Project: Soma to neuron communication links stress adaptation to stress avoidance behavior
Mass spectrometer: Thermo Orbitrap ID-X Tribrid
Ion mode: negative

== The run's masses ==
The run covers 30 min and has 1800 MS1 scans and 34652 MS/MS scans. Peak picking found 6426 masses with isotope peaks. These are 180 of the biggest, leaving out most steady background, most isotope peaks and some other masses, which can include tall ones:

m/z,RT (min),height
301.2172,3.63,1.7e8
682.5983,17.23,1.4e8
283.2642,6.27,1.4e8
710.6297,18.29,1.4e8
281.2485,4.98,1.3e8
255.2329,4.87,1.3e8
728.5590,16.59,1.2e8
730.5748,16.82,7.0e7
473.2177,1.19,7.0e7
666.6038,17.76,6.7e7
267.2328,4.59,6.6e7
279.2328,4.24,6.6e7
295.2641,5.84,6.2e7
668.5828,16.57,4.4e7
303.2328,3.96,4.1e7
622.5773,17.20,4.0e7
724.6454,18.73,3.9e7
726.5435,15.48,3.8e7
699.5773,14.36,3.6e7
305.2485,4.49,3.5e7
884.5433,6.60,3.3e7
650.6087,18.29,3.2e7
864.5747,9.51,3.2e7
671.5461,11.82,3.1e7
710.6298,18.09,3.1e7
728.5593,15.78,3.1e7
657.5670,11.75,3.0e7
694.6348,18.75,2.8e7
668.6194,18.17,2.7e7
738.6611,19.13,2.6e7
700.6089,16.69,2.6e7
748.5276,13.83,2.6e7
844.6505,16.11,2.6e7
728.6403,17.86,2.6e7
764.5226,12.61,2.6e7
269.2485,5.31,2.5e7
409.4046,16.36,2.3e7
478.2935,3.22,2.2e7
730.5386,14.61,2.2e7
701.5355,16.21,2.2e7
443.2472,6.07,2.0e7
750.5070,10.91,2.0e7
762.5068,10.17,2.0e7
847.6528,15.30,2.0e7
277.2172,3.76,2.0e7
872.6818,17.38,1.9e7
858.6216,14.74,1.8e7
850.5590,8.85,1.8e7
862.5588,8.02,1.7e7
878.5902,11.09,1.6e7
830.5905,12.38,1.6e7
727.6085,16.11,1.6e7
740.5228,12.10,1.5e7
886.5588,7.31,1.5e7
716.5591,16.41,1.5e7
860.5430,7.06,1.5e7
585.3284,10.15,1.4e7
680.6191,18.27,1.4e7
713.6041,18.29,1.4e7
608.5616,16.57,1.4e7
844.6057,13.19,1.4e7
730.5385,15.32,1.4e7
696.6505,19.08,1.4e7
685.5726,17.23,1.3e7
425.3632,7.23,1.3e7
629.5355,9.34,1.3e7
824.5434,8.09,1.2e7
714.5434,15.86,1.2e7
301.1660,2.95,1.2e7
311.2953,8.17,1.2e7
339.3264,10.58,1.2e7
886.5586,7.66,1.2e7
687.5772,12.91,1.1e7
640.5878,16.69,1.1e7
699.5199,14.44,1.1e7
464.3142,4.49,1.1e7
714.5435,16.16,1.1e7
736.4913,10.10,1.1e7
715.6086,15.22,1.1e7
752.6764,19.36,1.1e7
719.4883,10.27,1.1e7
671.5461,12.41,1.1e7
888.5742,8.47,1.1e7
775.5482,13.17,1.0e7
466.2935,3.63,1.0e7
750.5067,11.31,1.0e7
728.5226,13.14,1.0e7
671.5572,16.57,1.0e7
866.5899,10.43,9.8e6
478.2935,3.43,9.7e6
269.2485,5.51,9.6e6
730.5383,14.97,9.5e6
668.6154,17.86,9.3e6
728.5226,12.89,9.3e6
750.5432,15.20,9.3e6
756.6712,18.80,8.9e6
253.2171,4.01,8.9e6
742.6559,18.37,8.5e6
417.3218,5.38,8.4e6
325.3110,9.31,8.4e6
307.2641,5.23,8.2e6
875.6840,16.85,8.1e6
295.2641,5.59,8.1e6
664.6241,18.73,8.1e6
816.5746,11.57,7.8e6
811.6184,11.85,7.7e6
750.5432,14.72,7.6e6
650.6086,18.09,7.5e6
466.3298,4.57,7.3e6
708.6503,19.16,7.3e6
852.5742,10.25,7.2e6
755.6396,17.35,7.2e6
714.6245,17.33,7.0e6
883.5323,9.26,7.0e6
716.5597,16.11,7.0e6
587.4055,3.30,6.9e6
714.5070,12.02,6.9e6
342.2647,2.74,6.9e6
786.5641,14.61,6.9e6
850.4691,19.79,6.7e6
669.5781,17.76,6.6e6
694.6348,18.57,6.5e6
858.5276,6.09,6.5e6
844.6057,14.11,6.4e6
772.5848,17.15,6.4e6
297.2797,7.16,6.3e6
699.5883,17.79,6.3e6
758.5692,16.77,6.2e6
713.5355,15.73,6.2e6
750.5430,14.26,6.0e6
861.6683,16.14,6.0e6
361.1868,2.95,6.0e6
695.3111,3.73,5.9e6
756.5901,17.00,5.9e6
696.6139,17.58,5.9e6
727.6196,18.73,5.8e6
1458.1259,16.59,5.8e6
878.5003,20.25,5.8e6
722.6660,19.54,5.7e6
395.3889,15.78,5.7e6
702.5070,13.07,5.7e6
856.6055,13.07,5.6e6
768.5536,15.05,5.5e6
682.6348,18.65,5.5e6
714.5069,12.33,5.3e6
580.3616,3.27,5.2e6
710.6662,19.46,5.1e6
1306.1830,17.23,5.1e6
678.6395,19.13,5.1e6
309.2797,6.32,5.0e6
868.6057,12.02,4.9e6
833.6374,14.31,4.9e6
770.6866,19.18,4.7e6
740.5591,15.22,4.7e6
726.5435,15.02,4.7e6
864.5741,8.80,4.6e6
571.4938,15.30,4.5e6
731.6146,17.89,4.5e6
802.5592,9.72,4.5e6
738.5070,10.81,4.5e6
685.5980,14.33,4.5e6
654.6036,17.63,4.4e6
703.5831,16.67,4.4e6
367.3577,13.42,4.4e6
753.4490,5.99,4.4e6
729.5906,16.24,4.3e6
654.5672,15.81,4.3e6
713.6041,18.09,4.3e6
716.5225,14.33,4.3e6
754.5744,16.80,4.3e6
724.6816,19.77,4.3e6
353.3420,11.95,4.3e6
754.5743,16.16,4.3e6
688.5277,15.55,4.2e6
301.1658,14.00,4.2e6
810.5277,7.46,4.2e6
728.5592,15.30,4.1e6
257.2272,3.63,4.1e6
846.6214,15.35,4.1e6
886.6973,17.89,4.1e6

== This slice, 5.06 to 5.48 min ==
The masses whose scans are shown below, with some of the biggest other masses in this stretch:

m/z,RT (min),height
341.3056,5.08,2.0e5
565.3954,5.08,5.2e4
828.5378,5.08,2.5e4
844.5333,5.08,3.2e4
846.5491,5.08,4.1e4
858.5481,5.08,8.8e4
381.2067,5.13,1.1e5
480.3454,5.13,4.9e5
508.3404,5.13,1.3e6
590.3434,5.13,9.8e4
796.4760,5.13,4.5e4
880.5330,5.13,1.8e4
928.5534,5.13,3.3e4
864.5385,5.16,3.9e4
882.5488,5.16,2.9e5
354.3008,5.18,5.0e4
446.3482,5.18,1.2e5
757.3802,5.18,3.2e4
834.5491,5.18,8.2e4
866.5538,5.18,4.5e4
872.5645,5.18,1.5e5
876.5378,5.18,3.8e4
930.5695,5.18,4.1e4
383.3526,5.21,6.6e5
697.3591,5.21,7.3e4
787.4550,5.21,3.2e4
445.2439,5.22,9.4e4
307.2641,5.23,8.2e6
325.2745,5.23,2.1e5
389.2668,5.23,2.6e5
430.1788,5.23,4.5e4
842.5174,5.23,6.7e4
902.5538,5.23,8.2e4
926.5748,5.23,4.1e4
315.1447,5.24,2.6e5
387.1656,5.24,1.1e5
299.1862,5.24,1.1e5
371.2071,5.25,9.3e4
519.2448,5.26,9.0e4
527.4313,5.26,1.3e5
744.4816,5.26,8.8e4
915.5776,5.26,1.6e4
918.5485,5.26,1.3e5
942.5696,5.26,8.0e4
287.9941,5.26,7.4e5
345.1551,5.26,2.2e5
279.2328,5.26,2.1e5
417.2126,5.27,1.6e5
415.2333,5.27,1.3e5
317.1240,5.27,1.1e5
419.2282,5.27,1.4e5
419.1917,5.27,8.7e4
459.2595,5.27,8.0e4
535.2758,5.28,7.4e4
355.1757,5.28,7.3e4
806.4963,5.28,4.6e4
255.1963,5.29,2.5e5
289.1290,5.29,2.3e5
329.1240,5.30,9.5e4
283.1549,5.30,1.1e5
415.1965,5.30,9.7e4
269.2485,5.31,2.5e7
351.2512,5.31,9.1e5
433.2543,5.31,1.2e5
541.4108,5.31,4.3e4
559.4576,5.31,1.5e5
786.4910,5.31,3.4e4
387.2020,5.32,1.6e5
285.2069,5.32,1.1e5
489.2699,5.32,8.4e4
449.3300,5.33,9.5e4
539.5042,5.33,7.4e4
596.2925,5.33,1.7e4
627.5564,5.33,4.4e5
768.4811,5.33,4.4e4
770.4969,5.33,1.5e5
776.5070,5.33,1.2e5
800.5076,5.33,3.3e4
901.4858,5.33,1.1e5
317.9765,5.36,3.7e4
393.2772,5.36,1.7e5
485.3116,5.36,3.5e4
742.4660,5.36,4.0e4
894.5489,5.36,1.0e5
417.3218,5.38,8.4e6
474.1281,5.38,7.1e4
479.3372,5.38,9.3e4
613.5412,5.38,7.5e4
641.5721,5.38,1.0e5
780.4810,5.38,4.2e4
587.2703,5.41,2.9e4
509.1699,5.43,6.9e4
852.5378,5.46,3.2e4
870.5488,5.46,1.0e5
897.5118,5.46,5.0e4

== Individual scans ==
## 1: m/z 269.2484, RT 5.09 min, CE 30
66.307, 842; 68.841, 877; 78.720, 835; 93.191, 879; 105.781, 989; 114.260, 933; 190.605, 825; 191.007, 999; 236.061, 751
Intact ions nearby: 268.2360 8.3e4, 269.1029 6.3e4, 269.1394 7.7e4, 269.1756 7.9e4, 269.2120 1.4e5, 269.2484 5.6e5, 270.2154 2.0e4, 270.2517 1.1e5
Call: Ion formula probably C17H33O2-. This scan alone may not settle the call. Some main peaks are unassigned, so the spectrum may be mixed.

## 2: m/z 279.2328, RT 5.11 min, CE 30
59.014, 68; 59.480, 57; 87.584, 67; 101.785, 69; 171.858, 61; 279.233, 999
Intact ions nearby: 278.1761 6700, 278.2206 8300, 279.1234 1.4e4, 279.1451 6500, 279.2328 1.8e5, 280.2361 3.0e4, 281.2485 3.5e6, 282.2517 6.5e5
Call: Ion formula probably C18H31O2-. This scan alone may not settle the call.

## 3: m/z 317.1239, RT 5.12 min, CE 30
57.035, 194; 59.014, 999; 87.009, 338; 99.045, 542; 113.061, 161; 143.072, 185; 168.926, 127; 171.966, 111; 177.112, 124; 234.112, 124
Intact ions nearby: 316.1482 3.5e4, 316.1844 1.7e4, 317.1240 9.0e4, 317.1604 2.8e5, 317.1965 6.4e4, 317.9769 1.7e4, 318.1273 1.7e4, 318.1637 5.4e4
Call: Ion formula probably C14H21O8-. The spectrum may be mixed.
Peaks: m/z 57.035 C3H5O-; m/z 59.014 C2H3O2-; m/z 87.009 C3H3O3-; m/z 99.045 C5H7O2-; m/z 113.061 C6H9O2-; m/z 143.072 C7H11O3- loss of C7H10O5; m/z 177.112 C8H17O4- loss of C6H4O4

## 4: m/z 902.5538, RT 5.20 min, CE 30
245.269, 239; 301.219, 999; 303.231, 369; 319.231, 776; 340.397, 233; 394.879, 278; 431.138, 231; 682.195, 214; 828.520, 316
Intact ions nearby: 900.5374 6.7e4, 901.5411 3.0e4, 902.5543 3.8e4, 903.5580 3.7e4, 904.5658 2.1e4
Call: Ion formula probably C50H81NO11P-.

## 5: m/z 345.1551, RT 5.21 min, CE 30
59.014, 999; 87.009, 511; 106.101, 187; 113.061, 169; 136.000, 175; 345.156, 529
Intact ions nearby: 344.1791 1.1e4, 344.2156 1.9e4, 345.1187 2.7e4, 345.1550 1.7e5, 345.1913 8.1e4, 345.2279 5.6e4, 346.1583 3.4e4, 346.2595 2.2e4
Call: Ion formula probably C16H25O8-.
Peaks: m/z 59.014 C2H3O2-; m/z 87.009 C3H3O3-; m/z 113.061 C6H9O2-; m/z 345.156 C16H25O8- precursor

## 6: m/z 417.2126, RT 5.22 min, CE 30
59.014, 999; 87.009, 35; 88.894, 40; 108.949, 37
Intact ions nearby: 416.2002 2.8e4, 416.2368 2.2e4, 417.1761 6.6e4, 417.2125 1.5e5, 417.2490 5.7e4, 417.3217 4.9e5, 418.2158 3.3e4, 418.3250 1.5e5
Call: Ion formula C20H33O9-; adduct and structure open. This scan alone may not settle the call. The spectrum may be mixed.
Peaks: m/z 59.014 C2H3O2-

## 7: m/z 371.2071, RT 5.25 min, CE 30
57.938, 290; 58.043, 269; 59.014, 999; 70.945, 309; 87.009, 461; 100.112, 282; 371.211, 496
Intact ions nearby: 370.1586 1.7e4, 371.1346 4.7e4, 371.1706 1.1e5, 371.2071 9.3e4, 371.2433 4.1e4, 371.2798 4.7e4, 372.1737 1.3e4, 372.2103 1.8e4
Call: Ion formula probably C19H31O7-. The spectrum may be mixed.
Peaks: m/z 59.014 C2H3O2-; m/z 87.009 C3H3O3-; m/z 371.211 C19H31O7- precursor

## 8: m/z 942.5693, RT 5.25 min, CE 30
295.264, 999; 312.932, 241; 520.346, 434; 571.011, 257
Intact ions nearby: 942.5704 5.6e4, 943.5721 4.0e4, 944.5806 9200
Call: Ion formula probably C49H85NO14P-. Another ion of the same compound would help confirm this.
Peaks: m/z 295.264 C19H35O2-

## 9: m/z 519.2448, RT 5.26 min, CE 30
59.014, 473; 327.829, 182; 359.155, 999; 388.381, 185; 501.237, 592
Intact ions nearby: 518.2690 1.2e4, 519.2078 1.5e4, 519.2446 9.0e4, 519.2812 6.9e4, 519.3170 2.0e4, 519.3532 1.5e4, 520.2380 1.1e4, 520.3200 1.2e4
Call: Ion formula probably C24H39O12-. Another ion of the same compound would help confirm this. The spectrum may be mixed.

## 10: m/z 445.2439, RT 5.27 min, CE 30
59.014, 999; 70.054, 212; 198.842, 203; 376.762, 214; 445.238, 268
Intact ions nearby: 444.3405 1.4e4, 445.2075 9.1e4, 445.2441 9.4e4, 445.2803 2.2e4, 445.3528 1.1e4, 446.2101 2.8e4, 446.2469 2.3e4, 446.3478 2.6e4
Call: Ion formula probably C22H37O9-. This scan alone may not settle the call. The spectrum may be mixed.
Peaks: m/z 59.014 C2H3O2-

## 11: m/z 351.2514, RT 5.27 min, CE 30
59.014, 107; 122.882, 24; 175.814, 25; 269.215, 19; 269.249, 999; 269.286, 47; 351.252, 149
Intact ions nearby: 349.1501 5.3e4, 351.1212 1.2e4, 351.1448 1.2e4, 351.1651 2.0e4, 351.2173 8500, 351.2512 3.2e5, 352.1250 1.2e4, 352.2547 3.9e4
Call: Comes out with scan 1, and the two masses fit one molecule, C17H34O2, as [M-H]- there and [M-H+CH3COONa]- here. That would make the ion C19H36NaO4-.
Peaks: m/z 59.014 C2H3O2-; m/z 269.249 C17H33O2- loss of C2H3NaO2; m/z 351.252 C19H36NaO4- precursor

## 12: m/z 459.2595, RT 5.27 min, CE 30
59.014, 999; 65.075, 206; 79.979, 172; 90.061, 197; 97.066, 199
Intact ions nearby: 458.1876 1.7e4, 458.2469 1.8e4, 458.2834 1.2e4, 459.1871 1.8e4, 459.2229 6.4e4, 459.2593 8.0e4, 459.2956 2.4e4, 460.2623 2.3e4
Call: Ion formula probably C23H39O9-. This scan alone may not settle the call. The spectrum may be mixed.
Peaks: m/z 59.014 C2H3O2-; m/z 97.066 C6H9O-

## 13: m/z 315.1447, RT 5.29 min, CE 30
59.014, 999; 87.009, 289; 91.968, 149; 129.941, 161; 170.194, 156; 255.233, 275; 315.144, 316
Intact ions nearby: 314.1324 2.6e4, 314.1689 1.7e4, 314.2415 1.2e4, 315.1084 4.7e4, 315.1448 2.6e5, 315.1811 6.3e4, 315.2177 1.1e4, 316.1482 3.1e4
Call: Ion formula C15H23O7-; adduct and structure open. This scan alone may not settle the call.
Peaks: m/z 59.014 C2H3O2-; m/z 87.009 C3H3O3-; m/z 315.144 C15H23O7- precursor

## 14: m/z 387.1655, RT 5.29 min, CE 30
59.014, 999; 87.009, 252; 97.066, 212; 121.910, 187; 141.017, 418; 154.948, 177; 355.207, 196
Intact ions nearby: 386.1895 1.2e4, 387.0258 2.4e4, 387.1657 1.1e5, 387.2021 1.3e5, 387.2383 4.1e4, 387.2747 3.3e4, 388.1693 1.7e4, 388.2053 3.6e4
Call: Ion formula probably C18H27O9-. The spectrum may be mixed.
Peaks: m/z 59.014 C2H3O2-; m/z 87.009 C3H3O3-; m/z 97.066 C6H9O-

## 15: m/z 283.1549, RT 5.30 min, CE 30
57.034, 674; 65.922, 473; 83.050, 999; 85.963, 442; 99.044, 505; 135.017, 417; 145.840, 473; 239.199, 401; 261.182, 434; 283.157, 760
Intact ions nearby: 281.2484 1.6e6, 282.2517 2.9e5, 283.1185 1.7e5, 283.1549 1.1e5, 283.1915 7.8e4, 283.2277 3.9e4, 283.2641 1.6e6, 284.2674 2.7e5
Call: Ion formula probably C15H23O5-. The spectrum may be mixed.

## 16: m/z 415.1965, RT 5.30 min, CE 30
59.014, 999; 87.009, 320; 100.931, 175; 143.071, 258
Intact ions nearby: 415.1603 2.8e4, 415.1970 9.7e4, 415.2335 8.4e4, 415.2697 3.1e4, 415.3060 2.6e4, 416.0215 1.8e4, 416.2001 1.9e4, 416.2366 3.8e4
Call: Ion formula probably C20H31O9-. The spectrum may be mixed.
Peaks: m/z 59.014 C2H3O2-; m/z 87.009 C3H3O3-; m/z 143.071 C7H11O3-

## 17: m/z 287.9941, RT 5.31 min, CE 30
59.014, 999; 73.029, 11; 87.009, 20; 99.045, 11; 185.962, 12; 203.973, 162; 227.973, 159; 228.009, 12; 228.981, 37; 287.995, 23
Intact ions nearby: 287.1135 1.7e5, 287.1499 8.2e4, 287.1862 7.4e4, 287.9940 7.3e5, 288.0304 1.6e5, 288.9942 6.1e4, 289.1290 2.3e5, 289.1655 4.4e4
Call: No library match. Candidate ion formulas, none certain: C8H8N3O5P2- 0.65. If right, neutral C8H9N3O5P2, [M-H]-. Assuming C8H8N3O5P2-: fragments: 227.973 C6H4N3O3P2-, 203.973 C4H4N3O3P2-, 59.014 C2H3O2-. Losses from the precursor: C2H4O2 to 227.973.

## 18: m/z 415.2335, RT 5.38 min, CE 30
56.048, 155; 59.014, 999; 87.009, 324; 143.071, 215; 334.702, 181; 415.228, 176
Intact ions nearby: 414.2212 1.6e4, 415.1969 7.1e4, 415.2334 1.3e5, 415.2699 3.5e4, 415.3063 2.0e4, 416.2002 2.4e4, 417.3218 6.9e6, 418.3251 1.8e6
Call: Ion formula C21H35O8-; adduct and structure open. This scan alone may not settle the call. The spectrum may be mixed.
Peaks: m/z 59.014 C2H3O2-; m/z 87.009 C3H3O3-; m/z 143.071 C7H11O3-

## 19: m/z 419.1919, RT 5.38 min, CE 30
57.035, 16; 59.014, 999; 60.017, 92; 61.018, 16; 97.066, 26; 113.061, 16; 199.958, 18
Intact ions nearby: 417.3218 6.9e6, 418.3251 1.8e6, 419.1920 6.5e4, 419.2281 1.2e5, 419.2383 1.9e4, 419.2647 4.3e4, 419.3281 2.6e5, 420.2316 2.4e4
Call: Ion formula C19H31O10-; adduct and structure open. This scan alone may not settle the call. The spectrum may be mixed.
Peaks: m/z 59.014 C2H3O2-

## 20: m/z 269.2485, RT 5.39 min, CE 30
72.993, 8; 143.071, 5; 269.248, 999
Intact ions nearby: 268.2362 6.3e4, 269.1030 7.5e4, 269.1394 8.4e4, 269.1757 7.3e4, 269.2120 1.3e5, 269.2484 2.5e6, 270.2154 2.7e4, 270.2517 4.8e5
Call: Ion formula probably C17H33O2-. This scan alone may not settle the call.

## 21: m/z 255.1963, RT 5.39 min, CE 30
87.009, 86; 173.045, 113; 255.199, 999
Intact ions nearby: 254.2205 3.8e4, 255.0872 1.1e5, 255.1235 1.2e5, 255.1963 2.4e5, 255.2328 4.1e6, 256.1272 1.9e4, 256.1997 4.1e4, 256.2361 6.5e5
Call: Ion formula probably C15H27O3-. The spectrum may be mixed.

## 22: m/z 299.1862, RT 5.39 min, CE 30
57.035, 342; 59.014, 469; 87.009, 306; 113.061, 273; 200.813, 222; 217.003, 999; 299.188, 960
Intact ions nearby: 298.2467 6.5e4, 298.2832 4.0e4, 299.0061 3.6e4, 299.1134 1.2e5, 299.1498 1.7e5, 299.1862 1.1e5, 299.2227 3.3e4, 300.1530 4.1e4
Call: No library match. Formula: undetermined. The spectrum may be mixed.

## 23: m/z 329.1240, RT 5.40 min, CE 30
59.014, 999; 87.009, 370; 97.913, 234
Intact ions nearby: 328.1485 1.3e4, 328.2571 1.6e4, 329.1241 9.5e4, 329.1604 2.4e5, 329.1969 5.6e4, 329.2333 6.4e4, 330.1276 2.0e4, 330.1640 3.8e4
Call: Ion formula probably C15H21O8-. The spectrum may be mixed.
Peaks: m/z 59.014 C2H3O2-; m/z 87.009 C3H3O3-

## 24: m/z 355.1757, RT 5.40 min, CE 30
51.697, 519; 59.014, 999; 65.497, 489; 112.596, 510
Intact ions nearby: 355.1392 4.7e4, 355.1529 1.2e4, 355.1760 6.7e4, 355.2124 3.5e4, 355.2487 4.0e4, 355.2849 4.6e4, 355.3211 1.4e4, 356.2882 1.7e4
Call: Ion formula probably C18H27O7-. This scan alone may not settle the call. The spectrum may be mixed.

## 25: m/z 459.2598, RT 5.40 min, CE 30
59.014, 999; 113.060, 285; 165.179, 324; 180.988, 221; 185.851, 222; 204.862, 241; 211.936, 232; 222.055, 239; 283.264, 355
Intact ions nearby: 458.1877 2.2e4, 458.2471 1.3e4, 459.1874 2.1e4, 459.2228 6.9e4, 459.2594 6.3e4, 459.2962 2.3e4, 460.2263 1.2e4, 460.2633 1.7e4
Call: Ion formula probably C23H39O9-. This scan alone may not settle the call. The spectrum may be mixed.
Peaks: m/z 59.014 C2H3O2-; m/z 113.060 C6H9O2-; m/z 283.264 C18H35O2- loss of C5H4O7

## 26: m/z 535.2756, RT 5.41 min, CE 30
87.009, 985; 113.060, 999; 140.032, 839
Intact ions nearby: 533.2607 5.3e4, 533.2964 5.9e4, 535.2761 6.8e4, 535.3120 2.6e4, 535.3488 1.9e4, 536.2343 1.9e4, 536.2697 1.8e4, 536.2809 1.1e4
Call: Ion formula probably C25H43O12-. Another ion of the same compound would help confirm this.
Peaks: m/z 87.009 C3H3O3-; m/z 113.060 C6H9O2-

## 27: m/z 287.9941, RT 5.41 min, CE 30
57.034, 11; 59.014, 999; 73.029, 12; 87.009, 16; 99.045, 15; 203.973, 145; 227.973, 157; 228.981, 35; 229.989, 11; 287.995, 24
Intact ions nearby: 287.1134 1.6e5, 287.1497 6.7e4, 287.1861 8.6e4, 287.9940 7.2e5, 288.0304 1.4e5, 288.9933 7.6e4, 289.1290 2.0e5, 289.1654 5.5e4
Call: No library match. Candidate ion formulas, none certain: C8H8N3O5P2- 0.70; C6H11NO8PS- 0.16. If right, neutral C8H9N3O5P2, [M-H]-. Assuming C8H8N3O5P2-: fragment formulas: 227.973 C6H4N3O3P2-, 203.973 C4H4N3O3P2-, 59.014 C2H3O2-. Losses from the precursor: C2H4O2 to 227.973.

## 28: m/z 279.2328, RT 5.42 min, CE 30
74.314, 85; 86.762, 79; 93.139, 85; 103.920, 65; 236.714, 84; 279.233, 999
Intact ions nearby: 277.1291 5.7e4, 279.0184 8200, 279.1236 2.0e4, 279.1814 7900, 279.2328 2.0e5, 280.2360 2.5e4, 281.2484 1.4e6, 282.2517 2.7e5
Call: Ion formula probably C18H31O2-. This scan alone may not settle the call.

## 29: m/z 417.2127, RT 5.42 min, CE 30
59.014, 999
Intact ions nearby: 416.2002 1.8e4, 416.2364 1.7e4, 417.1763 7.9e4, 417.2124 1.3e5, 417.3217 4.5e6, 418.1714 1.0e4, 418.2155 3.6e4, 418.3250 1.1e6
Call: Ion formula C20H33O9-; adduct and structure open. This scan alone may not settle the call. The spectrum may be mixed.
Peaks: m/z 59.014 C2H3O2-

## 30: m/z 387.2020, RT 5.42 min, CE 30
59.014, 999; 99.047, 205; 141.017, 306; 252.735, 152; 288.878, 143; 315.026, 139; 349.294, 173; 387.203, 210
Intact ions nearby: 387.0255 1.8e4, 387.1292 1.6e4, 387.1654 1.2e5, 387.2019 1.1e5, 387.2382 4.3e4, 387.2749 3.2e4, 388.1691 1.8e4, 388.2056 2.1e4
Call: Ion formula probably C19H31O8-. This scan alone may not settle the call. The spectrum may be mixed.

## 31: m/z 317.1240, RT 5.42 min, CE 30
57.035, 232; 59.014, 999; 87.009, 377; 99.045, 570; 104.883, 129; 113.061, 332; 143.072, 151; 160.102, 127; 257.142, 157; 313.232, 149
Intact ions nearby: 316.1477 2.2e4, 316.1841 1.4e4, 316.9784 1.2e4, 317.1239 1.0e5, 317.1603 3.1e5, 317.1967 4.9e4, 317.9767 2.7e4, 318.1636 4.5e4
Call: Ion formula probably C14H21O8-. The spectrum may be mixed.
Peaks: m/z 57.035 C3H5O-; m/z 59.014 C2H3O2-; m/z 87.009 C3H3O3-; m/z 99.045 C5H7O2-; m/z 113.061 C6H9O2-; m/z 143.072 C7H11O3- loss of C7H10O5

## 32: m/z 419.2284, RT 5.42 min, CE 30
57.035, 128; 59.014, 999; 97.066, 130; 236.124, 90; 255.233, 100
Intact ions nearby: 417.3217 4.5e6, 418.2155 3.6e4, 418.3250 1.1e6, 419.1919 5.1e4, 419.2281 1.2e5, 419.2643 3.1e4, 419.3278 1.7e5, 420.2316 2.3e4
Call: Ion formula probably C20H35O9-. This scan alone may not settle the call. The spectrum may be mixed.
Peaks: m/z 57.035 C3H5O-; m/z 59.014 C2H3O2-; m/z 97.066 C6H9O-; m/z 255.233 C16H31O2- loss of C4H4O7

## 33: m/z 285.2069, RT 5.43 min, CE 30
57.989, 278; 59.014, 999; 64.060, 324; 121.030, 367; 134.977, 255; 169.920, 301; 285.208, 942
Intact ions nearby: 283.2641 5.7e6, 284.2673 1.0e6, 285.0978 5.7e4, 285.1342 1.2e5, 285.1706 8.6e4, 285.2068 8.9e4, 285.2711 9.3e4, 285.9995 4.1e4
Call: Ion formula probably C16H29O4-. The spectrum may be mixed.
Peaks: m/z 59.014 C2H3O2-; m/z 121.030 C7H5O2-; m/z 285.208 C16H29O4- precursor

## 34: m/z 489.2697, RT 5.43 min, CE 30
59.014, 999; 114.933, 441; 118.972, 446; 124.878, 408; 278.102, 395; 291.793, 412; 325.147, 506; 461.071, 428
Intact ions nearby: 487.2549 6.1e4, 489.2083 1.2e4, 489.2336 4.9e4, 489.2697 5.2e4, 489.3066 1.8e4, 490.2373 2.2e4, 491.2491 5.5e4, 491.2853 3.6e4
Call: Ion formula probably C24H41O10-. This scan alone may not settle the call. Some main peaks are unassigned, so the spectrum may be mixed. The spectrum may be mixed.

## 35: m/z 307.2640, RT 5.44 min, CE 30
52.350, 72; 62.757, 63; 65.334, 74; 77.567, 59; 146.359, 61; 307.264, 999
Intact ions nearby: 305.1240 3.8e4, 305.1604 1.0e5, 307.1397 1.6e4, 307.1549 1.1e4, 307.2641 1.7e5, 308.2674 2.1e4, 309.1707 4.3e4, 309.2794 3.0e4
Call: Ion formula probably C20H35O2-. Another ion of the same compound would help confirm this.

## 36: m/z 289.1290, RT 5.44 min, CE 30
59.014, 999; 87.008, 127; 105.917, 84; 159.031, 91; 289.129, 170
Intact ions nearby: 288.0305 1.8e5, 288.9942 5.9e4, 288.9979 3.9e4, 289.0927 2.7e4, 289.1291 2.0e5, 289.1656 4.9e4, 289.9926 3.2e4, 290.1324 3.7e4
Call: Ion formula probably C13H21O7-.
Peaks: m/z 59.014 C2H3O2-; m/z 87.008 C3H3O3-; m/z 159.031 C6H7O5- loss of C7H14O2; m/z 289.129 C13H21O7- precursor

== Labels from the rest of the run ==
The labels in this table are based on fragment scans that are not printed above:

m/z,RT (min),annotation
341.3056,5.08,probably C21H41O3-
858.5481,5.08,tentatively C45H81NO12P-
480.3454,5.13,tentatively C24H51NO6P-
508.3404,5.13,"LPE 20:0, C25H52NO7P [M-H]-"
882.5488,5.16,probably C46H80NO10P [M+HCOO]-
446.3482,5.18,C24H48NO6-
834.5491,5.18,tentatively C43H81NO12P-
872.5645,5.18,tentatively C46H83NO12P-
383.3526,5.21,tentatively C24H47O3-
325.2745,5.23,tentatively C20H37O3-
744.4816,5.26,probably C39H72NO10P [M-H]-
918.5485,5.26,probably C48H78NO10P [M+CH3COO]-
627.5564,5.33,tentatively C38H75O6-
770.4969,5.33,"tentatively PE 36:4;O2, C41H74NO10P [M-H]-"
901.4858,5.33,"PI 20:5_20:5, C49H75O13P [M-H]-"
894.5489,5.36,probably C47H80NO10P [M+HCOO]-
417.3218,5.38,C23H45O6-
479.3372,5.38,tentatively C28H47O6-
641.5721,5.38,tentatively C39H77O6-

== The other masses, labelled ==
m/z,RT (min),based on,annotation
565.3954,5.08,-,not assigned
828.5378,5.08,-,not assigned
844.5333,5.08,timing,probably [M+HCOO]- of the molecule that gives 858.5481 (tentatively C43H78NO10P)
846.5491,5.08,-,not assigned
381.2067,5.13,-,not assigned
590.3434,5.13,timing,probably [M-H+CH3COONa]- of the molecule that gives 508.3404 (LPE 20:0)
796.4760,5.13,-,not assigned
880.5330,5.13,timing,probably [M-H+CH3COONa]- of the molecule that gives 858.5481 (tentatively C43H78NO10P)
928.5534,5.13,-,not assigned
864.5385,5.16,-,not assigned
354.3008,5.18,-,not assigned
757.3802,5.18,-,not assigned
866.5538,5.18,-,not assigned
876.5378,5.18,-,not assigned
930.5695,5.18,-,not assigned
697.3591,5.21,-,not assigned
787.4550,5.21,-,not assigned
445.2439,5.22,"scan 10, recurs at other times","tentatively C22H37O9- (the spectrum may be mixed) (perhaps background, or a peak's tail)"
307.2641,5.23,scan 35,tentatively C20H35O2-
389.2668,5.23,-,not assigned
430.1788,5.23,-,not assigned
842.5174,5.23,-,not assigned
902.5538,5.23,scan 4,tentatively C50H81NO11P-
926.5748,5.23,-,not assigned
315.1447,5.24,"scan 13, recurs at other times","probably C15H23O7- (perhaps background, or a peak's tail)"
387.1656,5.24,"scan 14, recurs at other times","tentatively C18H27O9- (the spectrum may be mixed) (perhaps background, or a peak's tail)"
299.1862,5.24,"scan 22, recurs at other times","not assigned (perhaps background, or a peak's tail)"
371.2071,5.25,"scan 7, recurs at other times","tentatively C19H31O7- (the spectrum may be mixed) (perhaps background, or a peak's tail)"
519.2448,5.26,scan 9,tentatively C24H39O12- (the spectrum may be mixed)
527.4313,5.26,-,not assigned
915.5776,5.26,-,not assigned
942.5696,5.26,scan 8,tentatively C49H85NO14P-
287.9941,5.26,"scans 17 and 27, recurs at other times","not assigned (perhaps background, or a peak's tail)"
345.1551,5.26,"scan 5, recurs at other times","tentatively C16H25O8- (perhaps background, or a peak's tail)"
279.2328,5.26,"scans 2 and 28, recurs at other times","tentatively C18H31O2- (perhaps background, or a peak's tail)"
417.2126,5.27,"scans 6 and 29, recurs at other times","probably C20H33O9- (the spectrum may be mixed) (perhaps background, or a peak's tail)"
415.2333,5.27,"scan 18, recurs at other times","probably C21H35O8- (the spectrum may be mixed) (perhaps background, or a peak's tail)"
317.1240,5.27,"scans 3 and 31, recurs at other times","tentatively C14H21O8- (the spectrum may be mixed) (perhaps background, or a peak's tail)"
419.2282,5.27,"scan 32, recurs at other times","tentatively C20H35O9- (the spectrum may be mixed) (perhaps background, or a peak's tail)"
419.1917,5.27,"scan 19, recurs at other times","probably C19H31O10- (the spectrum may be mixed) (perhaps background, or a peak's tail)"
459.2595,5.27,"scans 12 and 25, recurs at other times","tentatively C23H39O9- (the spectrum may be mixed) (perhaps background, or a peak's tail)"
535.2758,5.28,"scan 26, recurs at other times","tentatively C25H43O12- (perhaps background, or a peak's tail)"
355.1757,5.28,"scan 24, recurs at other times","tentatively C18H27O7- (the spectrum may be mixed) (perhaps background, or a peak's tail)"
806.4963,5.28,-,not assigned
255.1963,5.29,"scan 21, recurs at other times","tentatively C15H27O3- (the spectrum may be mixed) (perhaps background, or a peak's tail)"
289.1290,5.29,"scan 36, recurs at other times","tentatively C13H21O7- (perhaps background, or a peak's tail)"
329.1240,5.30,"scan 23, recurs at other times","tentatively C15H21O8- (the spectrum may be mixed) (perhaps background, or a peak's tail)"
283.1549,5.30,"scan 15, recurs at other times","tentatively C15H23O5- (the spectrum may be mixed) (perhaps background, or a peak's tail)"
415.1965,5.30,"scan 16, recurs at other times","tentatively C20H31O9- (the spectrum may be mixed) (perhaps background, or a peak's tail)"
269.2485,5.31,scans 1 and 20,"tentatively C17H33O2- (the spectrum may be mixed), which with 351.2512 and 539.5042 fits [M-H]- of C17H34O2"
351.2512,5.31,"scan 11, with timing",probably [M-H+CH3COONa]- of the molecule that gives 269.2485 (tentatively C17H34O2)
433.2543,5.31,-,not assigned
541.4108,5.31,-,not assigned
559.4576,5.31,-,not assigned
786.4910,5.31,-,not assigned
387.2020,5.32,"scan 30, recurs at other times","tentatively C19H31O8- (the spectrum may be mixed) (perhaps background, or a peak's tail)"
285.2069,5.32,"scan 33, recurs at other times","tentatively C16H29O4- (the spectrum may be mixed) (perhaps background, or a peak's tail)"
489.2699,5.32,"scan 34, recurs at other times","tentatively C24H41O10- (the spectrum may be mixed) (perhaps background, or a peak's tail)"
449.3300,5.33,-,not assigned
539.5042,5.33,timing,probably [2M-H]- of the molecule that gives 269.2485 (tentatively C17H34O2)
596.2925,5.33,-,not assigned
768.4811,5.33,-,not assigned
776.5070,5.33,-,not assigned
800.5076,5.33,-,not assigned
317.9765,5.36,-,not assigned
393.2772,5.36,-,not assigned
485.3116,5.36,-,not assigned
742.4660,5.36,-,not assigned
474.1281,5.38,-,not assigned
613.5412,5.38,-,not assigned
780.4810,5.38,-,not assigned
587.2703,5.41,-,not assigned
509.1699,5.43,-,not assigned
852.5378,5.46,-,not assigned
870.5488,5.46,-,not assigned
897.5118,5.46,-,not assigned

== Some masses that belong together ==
- At 5.08 min, 3 masses probably come from one molecule, C43H78NO10P: 858.5481 [M+CH3COO]-, 844.5333 [M+HCOO]- and 880.5330 [M-H+CH3COONa]-.
- At 5.13 min, 2 masses probably come from one molecule, LPE 20:0 (C25H52NO7P): 508.3404 [M-H]- and 590.3434 [M-H+CH3COONa]-.
- At 5.31 min, 3 masses probably come from one molecule, C17H34O2: 269.2485 [M-H]-, 351.2512 [M-H+CH3COONa]- and 539.5042 [2M-H]-.